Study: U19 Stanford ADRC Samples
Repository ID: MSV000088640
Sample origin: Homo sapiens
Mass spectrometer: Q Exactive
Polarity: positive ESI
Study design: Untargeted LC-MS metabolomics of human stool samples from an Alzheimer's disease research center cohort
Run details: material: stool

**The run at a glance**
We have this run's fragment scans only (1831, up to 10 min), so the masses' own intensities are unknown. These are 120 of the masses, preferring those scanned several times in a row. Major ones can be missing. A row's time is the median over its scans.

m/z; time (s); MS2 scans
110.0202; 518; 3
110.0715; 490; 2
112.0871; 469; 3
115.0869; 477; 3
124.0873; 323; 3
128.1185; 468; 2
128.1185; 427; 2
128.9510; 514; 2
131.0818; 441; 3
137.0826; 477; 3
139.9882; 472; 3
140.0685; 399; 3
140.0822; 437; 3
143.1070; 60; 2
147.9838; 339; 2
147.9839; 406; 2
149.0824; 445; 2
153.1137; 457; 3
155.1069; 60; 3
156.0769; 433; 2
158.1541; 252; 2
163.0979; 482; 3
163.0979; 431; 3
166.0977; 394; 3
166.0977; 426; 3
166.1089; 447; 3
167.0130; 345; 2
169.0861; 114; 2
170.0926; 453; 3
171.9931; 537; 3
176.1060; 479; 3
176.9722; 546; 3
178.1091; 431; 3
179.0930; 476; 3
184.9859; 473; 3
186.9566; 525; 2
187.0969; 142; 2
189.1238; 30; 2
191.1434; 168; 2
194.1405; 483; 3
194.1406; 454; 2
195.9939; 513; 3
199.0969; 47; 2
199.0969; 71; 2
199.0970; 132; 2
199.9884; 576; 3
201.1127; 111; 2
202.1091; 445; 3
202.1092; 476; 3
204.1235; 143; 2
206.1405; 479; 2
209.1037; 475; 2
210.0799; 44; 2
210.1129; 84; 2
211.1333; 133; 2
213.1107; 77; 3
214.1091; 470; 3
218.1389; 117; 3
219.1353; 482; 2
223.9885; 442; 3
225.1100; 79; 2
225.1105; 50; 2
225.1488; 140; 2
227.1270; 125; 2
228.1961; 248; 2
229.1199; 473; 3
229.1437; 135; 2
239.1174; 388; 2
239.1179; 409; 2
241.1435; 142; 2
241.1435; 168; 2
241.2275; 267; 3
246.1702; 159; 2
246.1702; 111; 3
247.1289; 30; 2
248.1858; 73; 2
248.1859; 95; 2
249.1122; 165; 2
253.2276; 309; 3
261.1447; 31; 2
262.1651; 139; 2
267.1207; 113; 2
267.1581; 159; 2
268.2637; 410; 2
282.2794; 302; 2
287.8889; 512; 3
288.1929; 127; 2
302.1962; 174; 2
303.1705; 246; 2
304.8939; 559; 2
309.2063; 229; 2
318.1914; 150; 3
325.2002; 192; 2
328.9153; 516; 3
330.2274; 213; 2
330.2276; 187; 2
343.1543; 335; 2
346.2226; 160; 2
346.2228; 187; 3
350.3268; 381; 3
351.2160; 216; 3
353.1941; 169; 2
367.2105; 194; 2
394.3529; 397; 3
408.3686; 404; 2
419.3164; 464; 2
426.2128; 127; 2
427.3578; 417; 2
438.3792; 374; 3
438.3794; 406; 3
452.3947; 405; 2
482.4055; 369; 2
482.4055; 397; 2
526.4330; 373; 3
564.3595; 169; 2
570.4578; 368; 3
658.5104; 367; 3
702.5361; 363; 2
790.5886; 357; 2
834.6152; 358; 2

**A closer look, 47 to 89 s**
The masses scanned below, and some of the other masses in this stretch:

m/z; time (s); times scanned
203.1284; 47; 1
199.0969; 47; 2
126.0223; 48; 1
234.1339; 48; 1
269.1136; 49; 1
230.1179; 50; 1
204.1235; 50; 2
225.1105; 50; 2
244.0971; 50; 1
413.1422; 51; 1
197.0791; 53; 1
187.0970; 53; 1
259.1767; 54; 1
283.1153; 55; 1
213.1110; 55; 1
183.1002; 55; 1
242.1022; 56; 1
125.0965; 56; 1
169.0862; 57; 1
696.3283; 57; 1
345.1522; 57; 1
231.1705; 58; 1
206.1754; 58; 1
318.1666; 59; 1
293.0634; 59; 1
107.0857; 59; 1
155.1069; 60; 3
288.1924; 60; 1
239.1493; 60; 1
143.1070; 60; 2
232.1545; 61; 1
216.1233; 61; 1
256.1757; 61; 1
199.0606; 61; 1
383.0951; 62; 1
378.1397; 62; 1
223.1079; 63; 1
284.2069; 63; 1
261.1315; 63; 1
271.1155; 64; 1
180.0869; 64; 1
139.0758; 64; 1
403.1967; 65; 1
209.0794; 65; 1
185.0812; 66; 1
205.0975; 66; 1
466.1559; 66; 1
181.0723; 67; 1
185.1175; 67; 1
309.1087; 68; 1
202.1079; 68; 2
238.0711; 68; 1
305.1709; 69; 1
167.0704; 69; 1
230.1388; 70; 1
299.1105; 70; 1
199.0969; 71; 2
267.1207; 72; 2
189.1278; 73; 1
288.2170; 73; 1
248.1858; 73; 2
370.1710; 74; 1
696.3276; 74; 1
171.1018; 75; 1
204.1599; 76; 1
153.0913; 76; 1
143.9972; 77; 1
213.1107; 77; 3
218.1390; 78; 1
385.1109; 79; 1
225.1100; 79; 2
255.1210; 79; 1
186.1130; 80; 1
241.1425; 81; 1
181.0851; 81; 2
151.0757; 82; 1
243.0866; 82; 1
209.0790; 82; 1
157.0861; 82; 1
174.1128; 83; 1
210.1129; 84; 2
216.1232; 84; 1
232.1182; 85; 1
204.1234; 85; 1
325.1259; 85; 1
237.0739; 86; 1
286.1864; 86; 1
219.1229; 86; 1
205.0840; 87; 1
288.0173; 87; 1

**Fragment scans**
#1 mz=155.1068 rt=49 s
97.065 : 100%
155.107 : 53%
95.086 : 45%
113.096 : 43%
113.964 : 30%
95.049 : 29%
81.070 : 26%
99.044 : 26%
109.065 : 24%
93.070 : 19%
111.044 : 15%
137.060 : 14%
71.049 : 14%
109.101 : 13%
Ion formula C9H15O2+; adduct and structure open. Estimated probability 1.00.
Assigned peaks:
- 155.107 C9H15O2+ precursor
- 113.096 C7H13O+ (C2H2O lost)
- 111.044 C6H7O2+ (C3H8 lost)
- 109.101 C8H13+ (CH2O2 lost)
- 109.065 C7H9O+ (C2H6O lost)
- 99.044 C5H7O2+ (C4H8 lost)
- 97.065 C6H9O+ (C3H6O lost)
- 95.086 C7H11+ (C2H4O2 lost)
- 95.049 C6H7O+ (C3H8O lost)
- 93.070 C7H9+ (C2H6O2 lost)
- 81.070 C6H9+ (C3H6O2 lost)
- 71.049 C4H7O+ (C5H8O lost)

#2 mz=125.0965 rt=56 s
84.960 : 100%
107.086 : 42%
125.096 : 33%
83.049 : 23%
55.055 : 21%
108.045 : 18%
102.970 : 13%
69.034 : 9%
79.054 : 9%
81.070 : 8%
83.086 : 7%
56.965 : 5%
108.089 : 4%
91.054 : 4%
Ion C8H13O+, likely [M+H]+ of C8H12O; structure open. Much of the strong signal is not assigned to this ion.

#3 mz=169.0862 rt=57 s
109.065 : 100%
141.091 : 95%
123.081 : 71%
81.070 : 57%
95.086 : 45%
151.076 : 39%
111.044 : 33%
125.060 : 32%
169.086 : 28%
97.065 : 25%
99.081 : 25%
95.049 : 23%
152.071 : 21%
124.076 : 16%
Ion formula C9H13O3+; adduct and structure open. Estimated probability 1.00.
Assigned peaks:
- 169.086 C9H13O3+ precursor
- 151.076 C9H11O2+ (H2O lost)
- 141.091 C8H13O2+ (CO lost)
- 125.060 C7H9O2+ (C2H4O lost)
- 123.081 C8H11O+ (CH2O2 lost)
- 111.044 C6H7O2+ (C3H6O lost)
- 109.065 C7H9O+ (C2H4O2 lost)
- 99.081 C6H11O+ (C3H2O2 lost)
- 97.065 C6H9O+ (C3H4O2 lost)
- 95.086 C7H11+ (C2H2O3 lost)
- 95.049 C6H7O+ (C3H6O2 lost)
- 81.070 C6H9+ (C3H4O3 lost)

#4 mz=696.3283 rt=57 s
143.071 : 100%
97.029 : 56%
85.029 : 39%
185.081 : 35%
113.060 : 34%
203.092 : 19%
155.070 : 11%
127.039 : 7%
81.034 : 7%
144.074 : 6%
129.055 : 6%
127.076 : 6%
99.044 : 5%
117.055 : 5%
Ion C27H54NO19+, likely [M+NH4]+ of C27H50O19; structure open. Estimated probability 0.81.
Assigned peaks:
- 203.092 C9H15O5+
- 185.081 C9H13O4+
- 155.070 C8H11O3+
- 143.071 C7H11O3+
- 129.055 C6H9O3+
- 127.076 C7H11O2+
- 127.039 C6H7O3+
- 117.055 C5H9O3+
- 113.060 C6H9O2+
- 99.044 C5H7O2+
- 97.029 C5H5O2+
- 85.029 C4H5O2+
- 81.034 C5H5O+

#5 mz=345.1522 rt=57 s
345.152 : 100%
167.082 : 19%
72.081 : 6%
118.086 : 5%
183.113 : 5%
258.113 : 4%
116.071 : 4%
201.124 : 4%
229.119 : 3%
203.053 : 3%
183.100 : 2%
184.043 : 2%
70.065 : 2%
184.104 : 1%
Tentative formulas, best first: C12H21N6O6+ 0.22. Neutral losses: C6H10O5 to 183.100. Low-mass fragments fit 167.082 C8H11N2O2+, 118.086 C5H12NO2+, 116.071 C5H10NO2+, 72.081 C4H10N+, 70.065 C4H8N+.

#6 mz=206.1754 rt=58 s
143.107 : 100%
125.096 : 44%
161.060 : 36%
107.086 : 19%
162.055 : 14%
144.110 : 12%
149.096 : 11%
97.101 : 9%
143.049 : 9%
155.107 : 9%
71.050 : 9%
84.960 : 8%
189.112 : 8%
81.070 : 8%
Ion C10H24NO3+, likely [M+NH4]+ of C10H20O3; structure open. Estimated probability 0.84.
Assigned peaks:
- 143.107 C8H15O2+
- 125.096 C8H13O+
- 107.086 C8H11+
- 97.101 C7H13+
- 81.070 C6H9+
- 71.050 C4H7O+

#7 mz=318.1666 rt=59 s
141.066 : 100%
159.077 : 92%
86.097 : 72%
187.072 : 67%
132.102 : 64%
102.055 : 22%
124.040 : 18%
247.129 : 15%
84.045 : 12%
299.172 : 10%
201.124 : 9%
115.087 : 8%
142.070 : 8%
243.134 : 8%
Tentatively Gly-Glu-Leu, CC(C)CC(NC(=O)C(CCC(=O)O)NC(=O)CN)C(=O)O or a related isomer (C13H23N3O6, [M+H]+). Estimated probability 0.51.
Chance of each structure for C13H23N3O6 [M+H]+:
- Gly-Glu-Leu, CC(C)CC(NC(=O)C(CCC(=O)O)NC(=O)CN)C(=O)O, p=0.33
- Gly-Glu-Ile, CCC(C)C(NC(=O)C(CCC(=O)O)NC(=O)CN)C(=O)O, p=0.09
- not listed, p=0.58
Assigned peaks:
- 247.129 C10H19N2O5+ (C3H5NO lost)
- 243.134 C11H19N2O4+ (C2H5NO2 lost)
- 201.124 C9H17N2O3+
- 187.072 C7H11N2O4+
- 159.077 C6H11N2O3+
- 141.066 C6H9N2O2+
- 132.102 C6H14NO2+
- 124.040 C6H6NO2+
- 115.087 C5H11N2O+
- 102.055 C4H8NO2+
- 86.097 C5H12N+
- 84.045 C4H6NO+

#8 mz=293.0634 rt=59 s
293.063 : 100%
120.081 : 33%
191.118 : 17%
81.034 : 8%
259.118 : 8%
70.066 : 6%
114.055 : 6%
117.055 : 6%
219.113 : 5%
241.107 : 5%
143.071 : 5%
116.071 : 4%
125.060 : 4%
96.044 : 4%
Low-mass fragments fit 143.071 C7H11O3+, 125.060 C7H9O2+, 117.055 C5H9O3+, 116.071 C5H10NO2+, 114.055 C5H8NO2+, 96.044 C5H6NO+, 81.034 C5H5O+, 70.066 C4H8N+.

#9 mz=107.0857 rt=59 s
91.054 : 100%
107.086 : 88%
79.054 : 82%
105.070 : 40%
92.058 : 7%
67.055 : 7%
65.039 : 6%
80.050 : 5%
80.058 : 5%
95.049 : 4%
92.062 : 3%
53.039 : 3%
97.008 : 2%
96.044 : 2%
Elutes with scan 2, and the two masses fit one molecule, C8H12O, as [M+H]+ there and [M+H-H2O]+ here. That would make the ion C8H11+.
Assigned peaks:
- 107.086 C8H11+ precursor
- 91.054 C7H7+ (CH4 lost)
- 79.054 C6H7+ (C2H4 lost)
- 67.055 C5H7+ (C3H4 lost)
- 65.039 C5H5+ (C3H6 lost)

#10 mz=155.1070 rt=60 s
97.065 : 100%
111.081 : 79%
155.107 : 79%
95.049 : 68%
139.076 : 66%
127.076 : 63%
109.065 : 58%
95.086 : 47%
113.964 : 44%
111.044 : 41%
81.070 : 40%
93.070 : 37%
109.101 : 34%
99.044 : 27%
Ion formula C9H15O2+; adduct and structure open. Estimated probability 1.00.
Assigned peaks:
- 155.107 C9H15O2+ precursor
- 139.076 C8H11O2+ (CH4 lost)
- 127.076 C7H11O2+ (C2H4 lost)
- 111.081 C7H11O+ (C2H4O lost)
- 111.044 C6H7O2+ (C3H8 lost)
- 109.101 C8H13+ (CH2O2 lost)
- 109.065 C7H9O+ (C2H6O lost)
- 99.044 C5H7O2+ (C4H8 lost)
- 97.065 C6H9O+ (C3H6O lost)
- 95.086 C7H11+ (C2H4O2 lost)
- 95.049 C6H7O+ (C3H8O lost)
- 93.070 C7H9+ (C2H6O2 lost)
- 81.070 C6H9+ (C3H6O2 lost)

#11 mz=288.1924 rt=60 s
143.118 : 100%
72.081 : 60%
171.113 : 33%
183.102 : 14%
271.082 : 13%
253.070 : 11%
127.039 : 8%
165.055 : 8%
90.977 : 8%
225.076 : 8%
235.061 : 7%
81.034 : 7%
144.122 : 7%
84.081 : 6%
Tentatively Ala-Val-Val, CC(N)C(=O)NC(C(=O)NC(C(=O)O)C(C)C)C(C)C or a related isomer (C13H25N3O4, [M+H]+). Estimated probability 0.50.
Assigned peaks:
- 183.102 C10H15O3+
- 171.113 C8H15N2O2+
- 143.118 C7H15N2O+
- 127.039 C6H7O3+
- 84.081 C5H10N+
- 81.034 C5H5O+
- 72.081 C4H10N+

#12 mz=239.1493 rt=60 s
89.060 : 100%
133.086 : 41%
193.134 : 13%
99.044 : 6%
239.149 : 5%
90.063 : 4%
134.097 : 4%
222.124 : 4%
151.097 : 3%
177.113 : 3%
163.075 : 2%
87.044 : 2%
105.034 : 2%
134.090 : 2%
Ion formula C10H23O6+; adduct and structure open. Possibly formed in the source. Estimated probability 1.00.
Assigned peaks:
- 239.149 C10H23O6+ precursor
- 133.086 C6H13O3+
- 99.044 C5H7O2+
- 89.060 C4H9O2+

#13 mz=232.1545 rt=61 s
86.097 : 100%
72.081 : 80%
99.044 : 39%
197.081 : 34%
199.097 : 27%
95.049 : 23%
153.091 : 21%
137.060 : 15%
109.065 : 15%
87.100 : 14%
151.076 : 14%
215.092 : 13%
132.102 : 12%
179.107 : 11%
Ion formula C11H22NO4+; adduct and structure open. Estimated probability 0.99.
Assigned peaks:
- 179.107 C11H15O2+ (2 H2O + NH3 lost)
- 153.091 C9H13O2+
- 151.076 C9H11O2+
- 137.060 C8H9O2+
- 109.065 C7H9O+
- 99.044 C5H7O2+
- 95.049 C6H7O+

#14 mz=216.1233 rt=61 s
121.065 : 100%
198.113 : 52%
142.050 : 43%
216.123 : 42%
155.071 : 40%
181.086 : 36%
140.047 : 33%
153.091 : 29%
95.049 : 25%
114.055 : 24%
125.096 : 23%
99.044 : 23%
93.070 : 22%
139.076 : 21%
Ion formula C10H18NO4+; adduct and structure open. Estimated probability 0.99.
Assigned peaks:
- 216.123 C10H18NO4+ precursor
- 198.113 C10H16NO3+ (H2O lost)
- 181.086 C10H13O3+ (H2O + NH3 lost)
- 155.071 C8H11O3+ (C2H7NO lost)
- 153.091 C9H13O2+ (CH5NO2 lost)
- 142.050 C6H8NO3+ (C4H10O lost)
- 140.047 C7H8O3+•
- 139.076 C8H11O2+ (C2H7NO2 lost)
- 125.096 C8H13O+ (C2H5NO3 lost)
- 121.065 C8H9O+
- 114.055 C5H8NO2+
- 99.044 C5H7O2+
- 95.049 C6H7O+
- 93.070 C7H9+

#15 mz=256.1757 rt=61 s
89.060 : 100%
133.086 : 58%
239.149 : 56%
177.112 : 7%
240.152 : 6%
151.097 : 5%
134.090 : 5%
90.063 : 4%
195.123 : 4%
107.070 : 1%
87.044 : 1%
C10H22O6, seen as [M+NH4]+; assigned to pentaethylene glycol, OCCOCCOCCOCCOCCO. Estimated probability 0.91. Class: Organooxygen compounds.
Chance of each structure for C10H22O6 [M+NH4]+:
- pentaethylene glycol, OCCOCCOCCOCCOCCO, p=0.91
- not listed, p=0.09
Assigned peaks:
- 239.149 C10H23O6+ (NH3 lost)
- 177.112 C8H17O4+
- 151.097 C6H15O4+
- 133.086 C6H13O3+
- 89.060 C4H9O2+

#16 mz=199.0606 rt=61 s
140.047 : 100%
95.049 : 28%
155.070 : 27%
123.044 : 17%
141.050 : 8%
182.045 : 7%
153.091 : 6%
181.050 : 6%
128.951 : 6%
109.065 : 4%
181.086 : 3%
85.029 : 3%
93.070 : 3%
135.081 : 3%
Tentative: Syringic acid (C9H10O5, [M+H]+), COc1cc(C(=O)O)cc(OC)c1O, or a close isomer.
Assigned peaks:
- 181.050 C9H9O4+ (H2O lost)
- 155.070 C8H11O3+ (CO2 lost)
- 140.047 C7H8O3+•
- 123.044 C7H7O2+ (C2H4O3 lost)
- 95.049 C6H7O+

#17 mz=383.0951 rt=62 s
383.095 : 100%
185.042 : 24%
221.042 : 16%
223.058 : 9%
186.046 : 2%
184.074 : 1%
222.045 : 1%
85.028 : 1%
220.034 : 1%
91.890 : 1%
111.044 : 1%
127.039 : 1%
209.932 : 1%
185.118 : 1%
Ion C15H20NaO10+, likely [M+Na]+ of C15H20O10; structure open. Estimated probability 0.95.
Chance of each structure for C15H20O10 [M+Na]+:
- Benzoic acid + 1O, 2MeO, O-Hex, COc1cc(C(=O)OC2OC(CO)C(O)C(O)C2O)cc(OC)c1O, p=0.09
- COc1cc(C(=O)OC2OC(CO)C(O)C(O)C2O)cc(O)c1OC, p=0.06
- Glucosyringic acid, COc1cc(C(=O)O)cc(OC)c1OC1OC(CO)C(O)C(O)C1O, p=0.05
- not listed, p=0.80
Assigned peaks:
- 383.095 C15H20NaO10+ precursor
- 223.058 C9H12NaO5+
- 221.042 C9H10NaO5+
- 185.042 C6H10NaO5+
- 85.028 C4H5O2+

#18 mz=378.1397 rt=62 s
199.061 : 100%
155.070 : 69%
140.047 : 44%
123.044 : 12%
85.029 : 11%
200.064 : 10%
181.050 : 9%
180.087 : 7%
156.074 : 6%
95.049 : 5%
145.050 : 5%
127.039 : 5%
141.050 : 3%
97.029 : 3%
Elutes with scan 17, and together they fit one molecule, C15H20O10, as [M+Na]+ there and [M+NH4]+ here. Glucosyringic acid, COc1cc(C(=O)O)cc(OC)c1OC1OC(CO)C(O)C(O)C1O or a close isomer (C15H20O10, [M+NH4]+). Estimated probability 0.94.
Chance of each structure for C15H20O10 [M+NH4]+:
- Glucosyringic acid, COc1cc(C(=O)O)cc(OC)c1OC1OC(CO)C(O)C(O)C1O, p=0.40
- Benzoic acid + 1O, 2MeO, O-Hex, COc1cc(C(=O)OC2OC(CO)C(O)C(O)C2O)cc(OC)c1O, p=0.12
- not listed, p=0.48
Assigned peaks:
- 199.061 C9H11O5+
- 181.050 C9H9O4+
- 180.087 C6H14NO5+
- 155.070 C8H11O3+
- 145.050 C6H9O4+
- 140.047 C7H8O3+•
- 127.039 C6H7O3+
- 123.044 C7H7O2+
- 95.049 C6H7O+
- 85.029 C4H5O2+

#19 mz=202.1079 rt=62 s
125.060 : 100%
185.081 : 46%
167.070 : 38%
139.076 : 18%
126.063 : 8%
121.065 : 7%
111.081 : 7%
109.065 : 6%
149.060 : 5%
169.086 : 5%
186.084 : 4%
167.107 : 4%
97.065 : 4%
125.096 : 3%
Ion formula C9H16NO4+; adduct and structure open. Estimated probability 1.00.
Assigned peaks:
- 185.081 C9H13O4+ (NH3 lost)
- 167.070 C9H11O3+ (H2O + NH3 lost)
- 149.060 C9H9O2+ (2 H2O + NH3 lost)
- 139.076 C8H11O2+ (CH5NO2 lost)
- 125.060 C7H9O2+ (C2H7NO2 lost)
- 121.065 C8H9O+
- 111.081 C7H11O+ (C2H5NO3 lost)
- 109.065 C7H9O+ (C2H7NO3 lost)
- 97.065 C6H9O+

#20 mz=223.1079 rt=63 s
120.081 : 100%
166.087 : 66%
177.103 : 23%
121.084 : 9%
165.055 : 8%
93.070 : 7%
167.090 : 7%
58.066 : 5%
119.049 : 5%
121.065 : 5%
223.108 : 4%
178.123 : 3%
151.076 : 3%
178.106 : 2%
Glycyl-L-phenylalanine, C11H14N2O3, [M+H]+, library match (level 2). SMILES NCC(=O)NC(Cc1ccccc1)C(=O)O A positional isomer or stereoisomer could give the same spectrum.
Assigned peaks:
- 223.108 C11H15N2O3+ precursor
- 177.103 C10H13N2O+ (CH2O2 lost)
- 166.087 C9H12NO2+ (C2H3NO lost)
- 165.055 C9H9O3+ (C2H6N2 lost)
- 121.065 C8H9O+
- 120.081 C8H10N+ phenylalanine immonium
- 119.049 C8H7O+
- 93.070 C7H9+
- 58.066 C3H8N+

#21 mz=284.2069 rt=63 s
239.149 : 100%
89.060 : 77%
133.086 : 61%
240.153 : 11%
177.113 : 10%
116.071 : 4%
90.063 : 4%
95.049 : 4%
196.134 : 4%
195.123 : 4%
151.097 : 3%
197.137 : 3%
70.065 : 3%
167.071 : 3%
[M+NH4]+ of C12H26O6; best candidate, uncertain: 3,6,9,12,15-Pentaoxaheptadecan-1-ol, CCOCCOCCOCCOCCOCCO. Estimated probability 0.54.
Chance of each structure for C12H26O6 [M+NH4]+:
- 3,6,9,12,15-Pentaoxaheptadecan-1-ol, CCOCCOCCOCCOCCOCCO, p=0.54
- not listed, p=0.46
Assigned peaks:
- 239.149 C10H23O6+ (C2H7N lost)
- 133.086 C6H13O3+
- 89.060 C4H9O2+

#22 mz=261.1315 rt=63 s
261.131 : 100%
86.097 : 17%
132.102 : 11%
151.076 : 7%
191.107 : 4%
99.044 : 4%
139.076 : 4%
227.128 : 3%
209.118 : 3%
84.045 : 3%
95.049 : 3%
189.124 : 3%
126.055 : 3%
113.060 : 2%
Elutes with scan 15, and the two masses fit one molecule, C10H22O6, as [M+NH4]+ there and [M+Na]+ here. Going by this scan only: Low-mass fragments fit 132.102 C6H14NO2+, 126.055 C6H8NO2+, 99.044 C5H7O2+, 95.049 C6H7O+, 86.097 C5H12N+, 84.045 C4H6NO+.

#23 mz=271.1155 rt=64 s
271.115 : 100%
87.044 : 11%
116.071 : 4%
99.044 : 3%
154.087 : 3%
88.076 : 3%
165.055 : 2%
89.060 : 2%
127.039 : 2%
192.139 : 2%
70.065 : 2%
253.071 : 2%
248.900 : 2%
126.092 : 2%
Low-mass fragments fit 154.087 C8H12NO2+, 126.092 C7H12NO+, 116.071 C5H10NO2+, 99.044 C5H7O2+, 89.060 C4H9O2+, 88.076 C4H10NO+, 87.044 C4H7O2+, 70.065 C4H8N+.

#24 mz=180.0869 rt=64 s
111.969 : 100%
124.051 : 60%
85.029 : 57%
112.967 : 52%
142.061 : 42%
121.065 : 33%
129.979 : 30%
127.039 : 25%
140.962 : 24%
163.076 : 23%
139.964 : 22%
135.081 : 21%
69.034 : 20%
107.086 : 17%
Ion C6H14NO5+, likely [M+NH4]+ of C6H10O5; structure open. Much of the strong signal is not assigned to this ion.

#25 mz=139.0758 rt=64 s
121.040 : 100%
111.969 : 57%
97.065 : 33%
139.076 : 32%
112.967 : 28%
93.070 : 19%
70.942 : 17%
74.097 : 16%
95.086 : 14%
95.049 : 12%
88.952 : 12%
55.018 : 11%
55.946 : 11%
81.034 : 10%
Ion formula C8H11O2+; adduct and structure open. This scan alone may not settle the call. Much of the strong signal is not assigned to this ion.

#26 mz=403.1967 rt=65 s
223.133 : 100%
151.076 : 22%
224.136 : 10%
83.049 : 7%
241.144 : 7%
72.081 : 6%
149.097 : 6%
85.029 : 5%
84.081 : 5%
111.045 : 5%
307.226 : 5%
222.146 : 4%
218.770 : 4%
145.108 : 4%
Ion C19H31O9+, likely [M+H]+ of C19H30O9; structure open. Estimated probability 0.75.
Chance of each structure for C19H30O9 [M+H]+:
- Spionoside B, CC(C=CC1(O)C2(C)COC1(C)CC(=O)C2)OC1OC(CO)C(O)C(O)C1O, p=0.29
- not listed, p=0.71
Assigned peaks:
- 241.144 C13H21O4+
- 223.133 C13H19O3+
- 151.076 C9H11O2+
- 149.097 C10H13O+
- 111.045 C6H7O2+
- 85.029 C4H5O2+
- 83.049 C5H7O+

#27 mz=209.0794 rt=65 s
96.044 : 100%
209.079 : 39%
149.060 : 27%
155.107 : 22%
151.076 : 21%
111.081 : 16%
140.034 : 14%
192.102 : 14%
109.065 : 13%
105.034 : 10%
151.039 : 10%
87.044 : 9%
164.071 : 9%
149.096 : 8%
Ion formula probably C9H14NaO4+. Another ion of the same compound would help confirm this.

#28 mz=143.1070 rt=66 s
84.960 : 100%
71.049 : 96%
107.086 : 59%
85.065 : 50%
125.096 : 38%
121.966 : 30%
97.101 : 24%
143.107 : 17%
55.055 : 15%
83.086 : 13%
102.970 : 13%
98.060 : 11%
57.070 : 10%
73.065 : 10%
Ion C8H15O2+, likely [M+H]+ of C8H14O2; structure open. Estimated probability 0.87.
Assigned peaks:
- 143.107 C8H15O2+ precursor
- 125.096 C8H13O+ (H2O lost)
- 107.086 C8H11+ (2 H2O lost)
- 97.101 C7H13+ (CH2O2 lost)
- 85.065 C5H9O+ (C3H6O lost)
- 83.086 C6H11+ (C2H4O2 lost)
- 73.065 C4H9O+ (C4H6O lost)
- 71.049 C4H7O+ (C4H8O lost)
- 57.070 C4H9+ (C4H6O2 lost)
- 55.055 C4H7+ (C4H8O2 lost)

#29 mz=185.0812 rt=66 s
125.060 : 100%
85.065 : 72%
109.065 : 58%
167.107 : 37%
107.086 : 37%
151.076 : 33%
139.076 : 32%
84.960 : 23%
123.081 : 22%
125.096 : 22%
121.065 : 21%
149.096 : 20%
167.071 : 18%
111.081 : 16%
Ion formula C9H13O4+; adduct and structure open. Estimated probability 1.00.
Assigned peaks:
- 167.071 C9H11O3+ (H2O lost)
- 139.076 C8H11O2+ (CH2O2 lost)
- 125.060 C7H9O2+ (C2H4O2 lost)
- 123.081 C8H11O+ (CH2O3 lost)
- 121.065 C8H9O+ (CH2O2 + H2O lost)
- 111.081 C7H11O+ (C2H2O3 lost)
- 109.065 C7H9O+ (C2H4O3 lost)
- 107.086 C8H11+ (CH2O4 lost)
- 85.065 C5H9O+

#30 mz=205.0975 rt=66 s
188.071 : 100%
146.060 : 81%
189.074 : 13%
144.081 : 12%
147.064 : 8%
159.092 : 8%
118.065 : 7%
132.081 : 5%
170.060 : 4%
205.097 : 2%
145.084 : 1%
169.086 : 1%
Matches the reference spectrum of Tryptophan. Formula C11H12N2O2, ion [M+H]+, structure NC(Cc1c[nH]c2ccccc12)C(=O)O. The isomer O=C(O)CNCc1c[nH]c2ccccc12 fits about as well. Belongs to Organoheterocyclic compounds > Indoles and derivatives.
Assigned peaks:
- 205.097 C11H13N2O2+ precursor
- 188.071 C11H10NO2+ (NH3 lost)
- 170.060 C11H8NO+ (H2O + NH3 lost)
- 159.092 C10H11N2+ (CH2O2 lost)
- 146.060 C9H8NO+ (C2H5NO lost)
- 144.081 C10H10N+ (CH3NO2 lost)
- 132.081 C9H10N+ (C2H3NO2 lost)
- 118.065 C8H8N+ (C3H5NO2 lost)

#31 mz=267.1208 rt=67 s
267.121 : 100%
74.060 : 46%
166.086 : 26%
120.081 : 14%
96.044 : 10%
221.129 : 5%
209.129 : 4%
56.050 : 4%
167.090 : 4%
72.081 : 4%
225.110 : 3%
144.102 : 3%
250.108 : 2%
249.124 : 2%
Low-mass fragments fit 144.102 C7H14NO2+, 120.081 C8H10N+, 96.044 C5H6NO+, 74.060 C3H8NO+, 72.081 C4H10N+, 56.050 C3H6N+.

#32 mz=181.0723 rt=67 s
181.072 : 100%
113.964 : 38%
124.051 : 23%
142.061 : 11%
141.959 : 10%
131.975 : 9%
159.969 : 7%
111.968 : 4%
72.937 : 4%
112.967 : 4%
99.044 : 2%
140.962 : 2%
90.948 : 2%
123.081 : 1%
Ion formula C7H9N4O2+; adduct and structure open.

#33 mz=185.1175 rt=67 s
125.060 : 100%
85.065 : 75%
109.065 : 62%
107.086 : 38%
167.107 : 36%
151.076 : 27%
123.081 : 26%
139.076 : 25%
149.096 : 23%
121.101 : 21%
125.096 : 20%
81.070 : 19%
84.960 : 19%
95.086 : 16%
Ion formula C10H17O3+; adduct and structure open. Estimated probability 0.94.
Assigned peaks:
- 167.107 C10H15O2+ (H2O lost)
- 151.076 C9H11O2+
- 149.096 C10H13O+ (2 H2O lost)
- 139.076 C8H11O2+ (C2H6O lost)
- 125.096 C8H13O+ (C2H4O2 lost)
- 125.060 C7H9O2+ (C3H8O lost)
- 123.081 C8H11O+ (C2H6O2 lost)
- 121.101 C9H13+ (CH2O2 + H2O lost)
- 109.065 C7H9O+ (C3H8O2 lost)
- 107.086 C8H11+ (C2H6O3 lost)
- 95.086 C7H11+ (C3H6O3 lost)
- 85.065 C5H9O+
- 81.070 C6H9+

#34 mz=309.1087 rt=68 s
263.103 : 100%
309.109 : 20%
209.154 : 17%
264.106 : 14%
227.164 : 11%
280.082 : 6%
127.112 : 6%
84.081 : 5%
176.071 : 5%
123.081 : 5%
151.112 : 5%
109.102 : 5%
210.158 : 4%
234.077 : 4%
Ion C14H17N2O6+, likely [M+H]+ of C14H16N2O6; structure open. Estimated probability 0.82.
Chance of each structure for C14H16N2O6 [M+H]+:
- Indicaxanthin, O=C([O-])C1=CC(=CC=[N+]2CCCC2C(=O)O)CC(C(=O)O)N1, p=0.42
- not listed, p=0.58
Assigned peaks:
- 309.109 C14H17N2O6+ precursor
- 280.082 C13H14NO6+ (CH3N lost)
- 263.103 C13H15N2O4+ (CH2O2 lost)
- 176.071 C10H10NO2+
- 151.112 C10H15O+
- 123.081 C8H11O+
- 109.102 C8H13+
- 84.081 C5H10N+

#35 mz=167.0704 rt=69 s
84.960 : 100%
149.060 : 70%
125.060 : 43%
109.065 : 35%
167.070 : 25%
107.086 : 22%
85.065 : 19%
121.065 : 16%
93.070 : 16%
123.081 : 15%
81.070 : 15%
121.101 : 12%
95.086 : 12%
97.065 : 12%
Ion C9H11O3+, likely [M+H]+ of C9H10O3; structure open. Estimated probability 0.85.
Chance of each structure for C9H10O3 [M+H]+:
- 3-phenyllactic acid, O=C(O)C(O)Cc1ccccc1, p=0.06
- 3-[5-(hydroxymethyl)furan-2-yl]-2-methylprop-2-enal, CC(C=O)=Cc1ccc(CO)o1, p=0.04
- not listed, p=0.90
Assigned peaks:
- 167.070 C9H11O3+ precursor
- 149.060 C9H9O2+ (H2O lost)
- 125.060 C7H9O2+ (C2H2O lost)
- 123.081 C8H11O+ (CO2 lost)
- 121.065 C8H9O+ (CH2O2 lost)
- 109.065 C7H9O+ (C2H2O2 lost)
- 97.065 C6H9O+ (C3H2O2 lost)
- 95.086 C7H11+ (C2O3 lost)
- 93.070 C7H9+ (C2H2O3 lost)
- 85.065 C5H9O+ (C4H2O2 lost)
- 81.070 C6H9+ (C3H2O3 lost)

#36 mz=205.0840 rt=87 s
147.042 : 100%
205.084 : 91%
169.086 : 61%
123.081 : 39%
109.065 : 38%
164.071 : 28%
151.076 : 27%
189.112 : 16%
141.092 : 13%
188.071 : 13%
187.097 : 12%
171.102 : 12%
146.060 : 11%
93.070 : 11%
Ion C10H14NaO3+, likely [M+Na]+ of C10H14O3; structure open. Estimated probability 0.72.
Assigned peaks:
- 205.084 C10H14NaO3+ precursor
- 169.086 C9H13O3+ (CHNa lost)
- 151.076 C9H11O2+ (CH3NaO lost)
- 147.042 C7H8NaO2+ (C3H6O lost)
- 141.092 C8H13O2+ (C2HNaO lost)
- 123.081 C8H11O+ (C2H3NaO2 lost)
- 109.065 C7H9O+ (C3H5NaO2 lost)
- 93.070 C7H9+

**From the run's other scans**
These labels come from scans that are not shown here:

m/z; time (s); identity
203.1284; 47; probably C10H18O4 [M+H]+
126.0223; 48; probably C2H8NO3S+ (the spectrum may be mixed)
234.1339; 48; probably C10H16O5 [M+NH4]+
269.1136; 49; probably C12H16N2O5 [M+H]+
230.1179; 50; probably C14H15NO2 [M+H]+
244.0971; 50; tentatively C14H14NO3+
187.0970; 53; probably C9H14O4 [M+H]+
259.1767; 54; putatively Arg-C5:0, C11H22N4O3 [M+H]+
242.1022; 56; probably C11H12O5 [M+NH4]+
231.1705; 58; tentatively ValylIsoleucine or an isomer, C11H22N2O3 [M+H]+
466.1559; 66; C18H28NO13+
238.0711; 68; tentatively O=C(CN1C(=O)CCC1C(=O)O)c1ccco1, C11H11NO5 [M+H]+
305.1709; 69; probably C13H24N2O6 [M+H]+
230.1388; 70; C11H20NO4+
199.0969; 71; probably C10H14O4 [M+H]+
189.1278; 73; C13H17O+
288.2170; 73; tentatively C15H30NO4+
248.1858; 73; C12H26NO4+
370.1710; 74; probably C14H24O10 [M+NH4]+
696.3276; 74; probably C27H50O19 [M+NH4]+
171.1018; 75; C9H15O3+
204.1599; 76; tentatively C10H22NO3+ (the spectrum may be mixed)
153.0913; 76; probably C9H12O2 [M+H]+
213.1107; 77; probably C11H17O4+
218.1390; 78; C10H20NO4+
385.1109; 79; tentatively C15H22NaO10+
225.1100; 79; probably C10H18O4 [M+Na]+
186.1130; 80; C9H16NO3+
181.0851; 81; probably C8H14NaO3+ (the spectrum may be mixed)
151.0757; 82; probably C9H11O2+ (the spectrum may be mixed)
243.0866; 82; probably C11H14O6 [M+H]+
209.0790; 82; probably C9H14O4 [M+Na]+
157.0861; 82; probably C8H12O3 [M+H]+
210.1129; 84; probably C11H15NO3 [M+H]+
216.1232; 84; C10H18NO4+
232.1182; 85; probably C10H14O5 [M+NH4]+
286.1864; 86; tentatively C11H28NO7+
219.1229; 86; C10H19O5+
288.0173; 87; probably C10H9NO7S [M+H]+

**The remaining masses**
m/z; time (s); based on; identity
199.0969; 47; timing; probably [M+H-H2O]+ of the molecule that gives 234.1339 (C10H16O5)
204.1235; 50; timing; probably [M+NH4]+ of the molecule that gives 187.0970 (C9H14O4)
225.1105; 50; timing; probably [M+Na]+ of the molecule that gives 203.1284 (C10H18O4)
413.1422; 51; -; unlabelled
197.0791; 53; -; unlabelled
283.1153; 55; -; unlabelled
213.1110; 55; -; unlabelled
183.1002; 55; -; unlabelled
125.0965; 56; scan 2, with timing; probably [M+H-H2O]+ of the molecule that gives 143.1070 (C8H14O2)
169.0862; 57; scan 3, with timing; probably [M+H-H2O]+ of the molecule that gives 187.0970 (C9H14O4)
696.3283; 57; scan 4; probably C27H50O19 [M+NH4]+
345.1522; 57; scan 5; unlabelled
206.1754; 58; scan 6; probably C10H20O3 [M+NH4]+
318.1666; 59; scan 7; tentatively Gly-Glu-Leu or an isomer, C13H23N3O6 [M+H]+
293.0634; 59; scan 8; unlabelled
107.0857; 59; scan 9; C8H11+
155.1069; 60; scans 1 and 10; C9H15O2+
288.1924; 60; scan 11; tentatively Ala-Val-Val or an isomer, C13H25N3O4 [M+H]+
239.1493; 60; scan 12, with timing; probably [M+H]+ of the molecule that gives 256.1757 (pentaethylene glycol), usually a lab contaminant
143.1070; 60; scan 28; probably C8H14O2 [M+H]+
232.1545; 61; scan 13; C11H22NO4+
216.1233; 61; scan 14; C10H18NO4+
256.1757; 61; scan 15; pentaethylene glycol, C10H22O6 [M+NH4]+, usually a lab contaminant
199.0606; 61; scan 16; tentatively Syringic acid or an isomer, C9H10O5 [M+H]+
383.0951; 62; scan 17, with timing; probably [M+Na]+ of the molecule that gives 378.1397 (Glucosyringic acid or an isomer)
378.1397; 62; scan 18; Glucosyringic acid or an isomer, C15H20O10 [M+NH4]+
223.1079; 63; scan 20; putatively Glycyl-L-phenylalanine, C11H14N2O3 [M+H]+
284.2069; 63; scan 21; tentatively 3,6,9,12,15-Pentaoxaheptadecan-1-ol, C12H26O6 [M+NH4]+, usually a lab contaminant
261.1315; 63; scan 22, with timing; probably [M+Na]+ of the molecule that gives 256.1757 (pentaethylene glycol), usually a lab contaminant
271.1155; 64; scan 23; unlabelled
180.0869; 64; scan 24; probably C6H10O5 [M+NH4]+ (the spectrum may be mixed)
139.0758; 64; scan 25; probably C8H11O2+ (the spectrum may be mixed)
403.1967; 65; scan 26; probably C19H30O9 [M+H]+
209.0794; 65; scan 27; tentatively C9H14NaO4+
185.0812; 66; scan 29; C9H13O4+
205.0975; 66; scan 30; putatively Tryptophan or an isomer, C11H12N2O2 [M+H]+
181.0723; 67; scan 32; probably C7H9N4O2+
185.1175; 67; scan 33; C10H17O3+
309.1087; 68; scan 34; probably C14H16N2O6 [M+H]+
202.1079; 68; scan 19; C9H16NO4+
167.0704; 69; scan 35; probably C9H10O3 [M+H]+
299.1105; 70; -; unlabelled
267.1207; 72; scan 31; unlabelled
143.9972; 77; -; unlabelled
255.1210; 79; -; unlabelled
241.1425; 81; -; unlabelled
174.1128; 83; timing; probably [M+NH4]+ of the molecule that gives 157.0861 (C8H12O3)
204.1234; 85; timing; probably [M+NH4]+ of the molecule that gives 209.0790 (C9H14O4)
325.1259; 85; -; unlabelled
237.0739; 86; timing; probably [M+Na]+ of the molecule that gives 232.1182 (C10H14O5)
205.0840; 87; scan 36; probably C10H14O3 [M+Na]+

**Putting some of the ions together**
- At 47 s, 2 masses probably come from one molecule, C10H18O4: 203.1284 [M+H]+ and 225.1105 [M+Na]+.
- At 48 s, 2 masses probably come from one molecule, C10H16O5: 234.1339 [M+NH4]+ and 199.0969 [M+H-H2O]+.
- At 53 s, 3 masses probably come from one molecule, C9H14O4: 187.0970 [M+H]+, 204.1235 [M+NH4]+ and 169.0862 [M+H-H2O]+.
- At 60 s, 2 masses probably come from one molecule, C8H14O2: 143.1070 [M+H]+ and 125.0965 [M+H-H2O]+.
- At 61 s, 3 masses probably come from one molecule, pentaethylene glycol (C10H22O6), usually a lab contaminant: 256.1757 [M+NH4]+, 239.1493 [M+H]+ and 261.1315 [M+Na]+.
- At 62 s, 2 masses probably come from one molecule, Glucosyringic acid or an isomer (C15H20O10): 378.1397 [M+NH4]+ and 383.0951 [M+Na]+.
- At 82 s, 2 masses probably come from one molecule, C9H14O4: 209.0790 [M+Na]+ and 204.1234 [M+NH4]+.
- At 82 s, 2 masses probably come from one molecule, C8H12O3: 157.0861 [M+H]+ and 174.1128 [M+NH4]+.
- At 85 s, 2 masses probably come from one molecule, C10H14O5: 232.1182 [M+NH4]+ and 237.0739 [M+Na]+.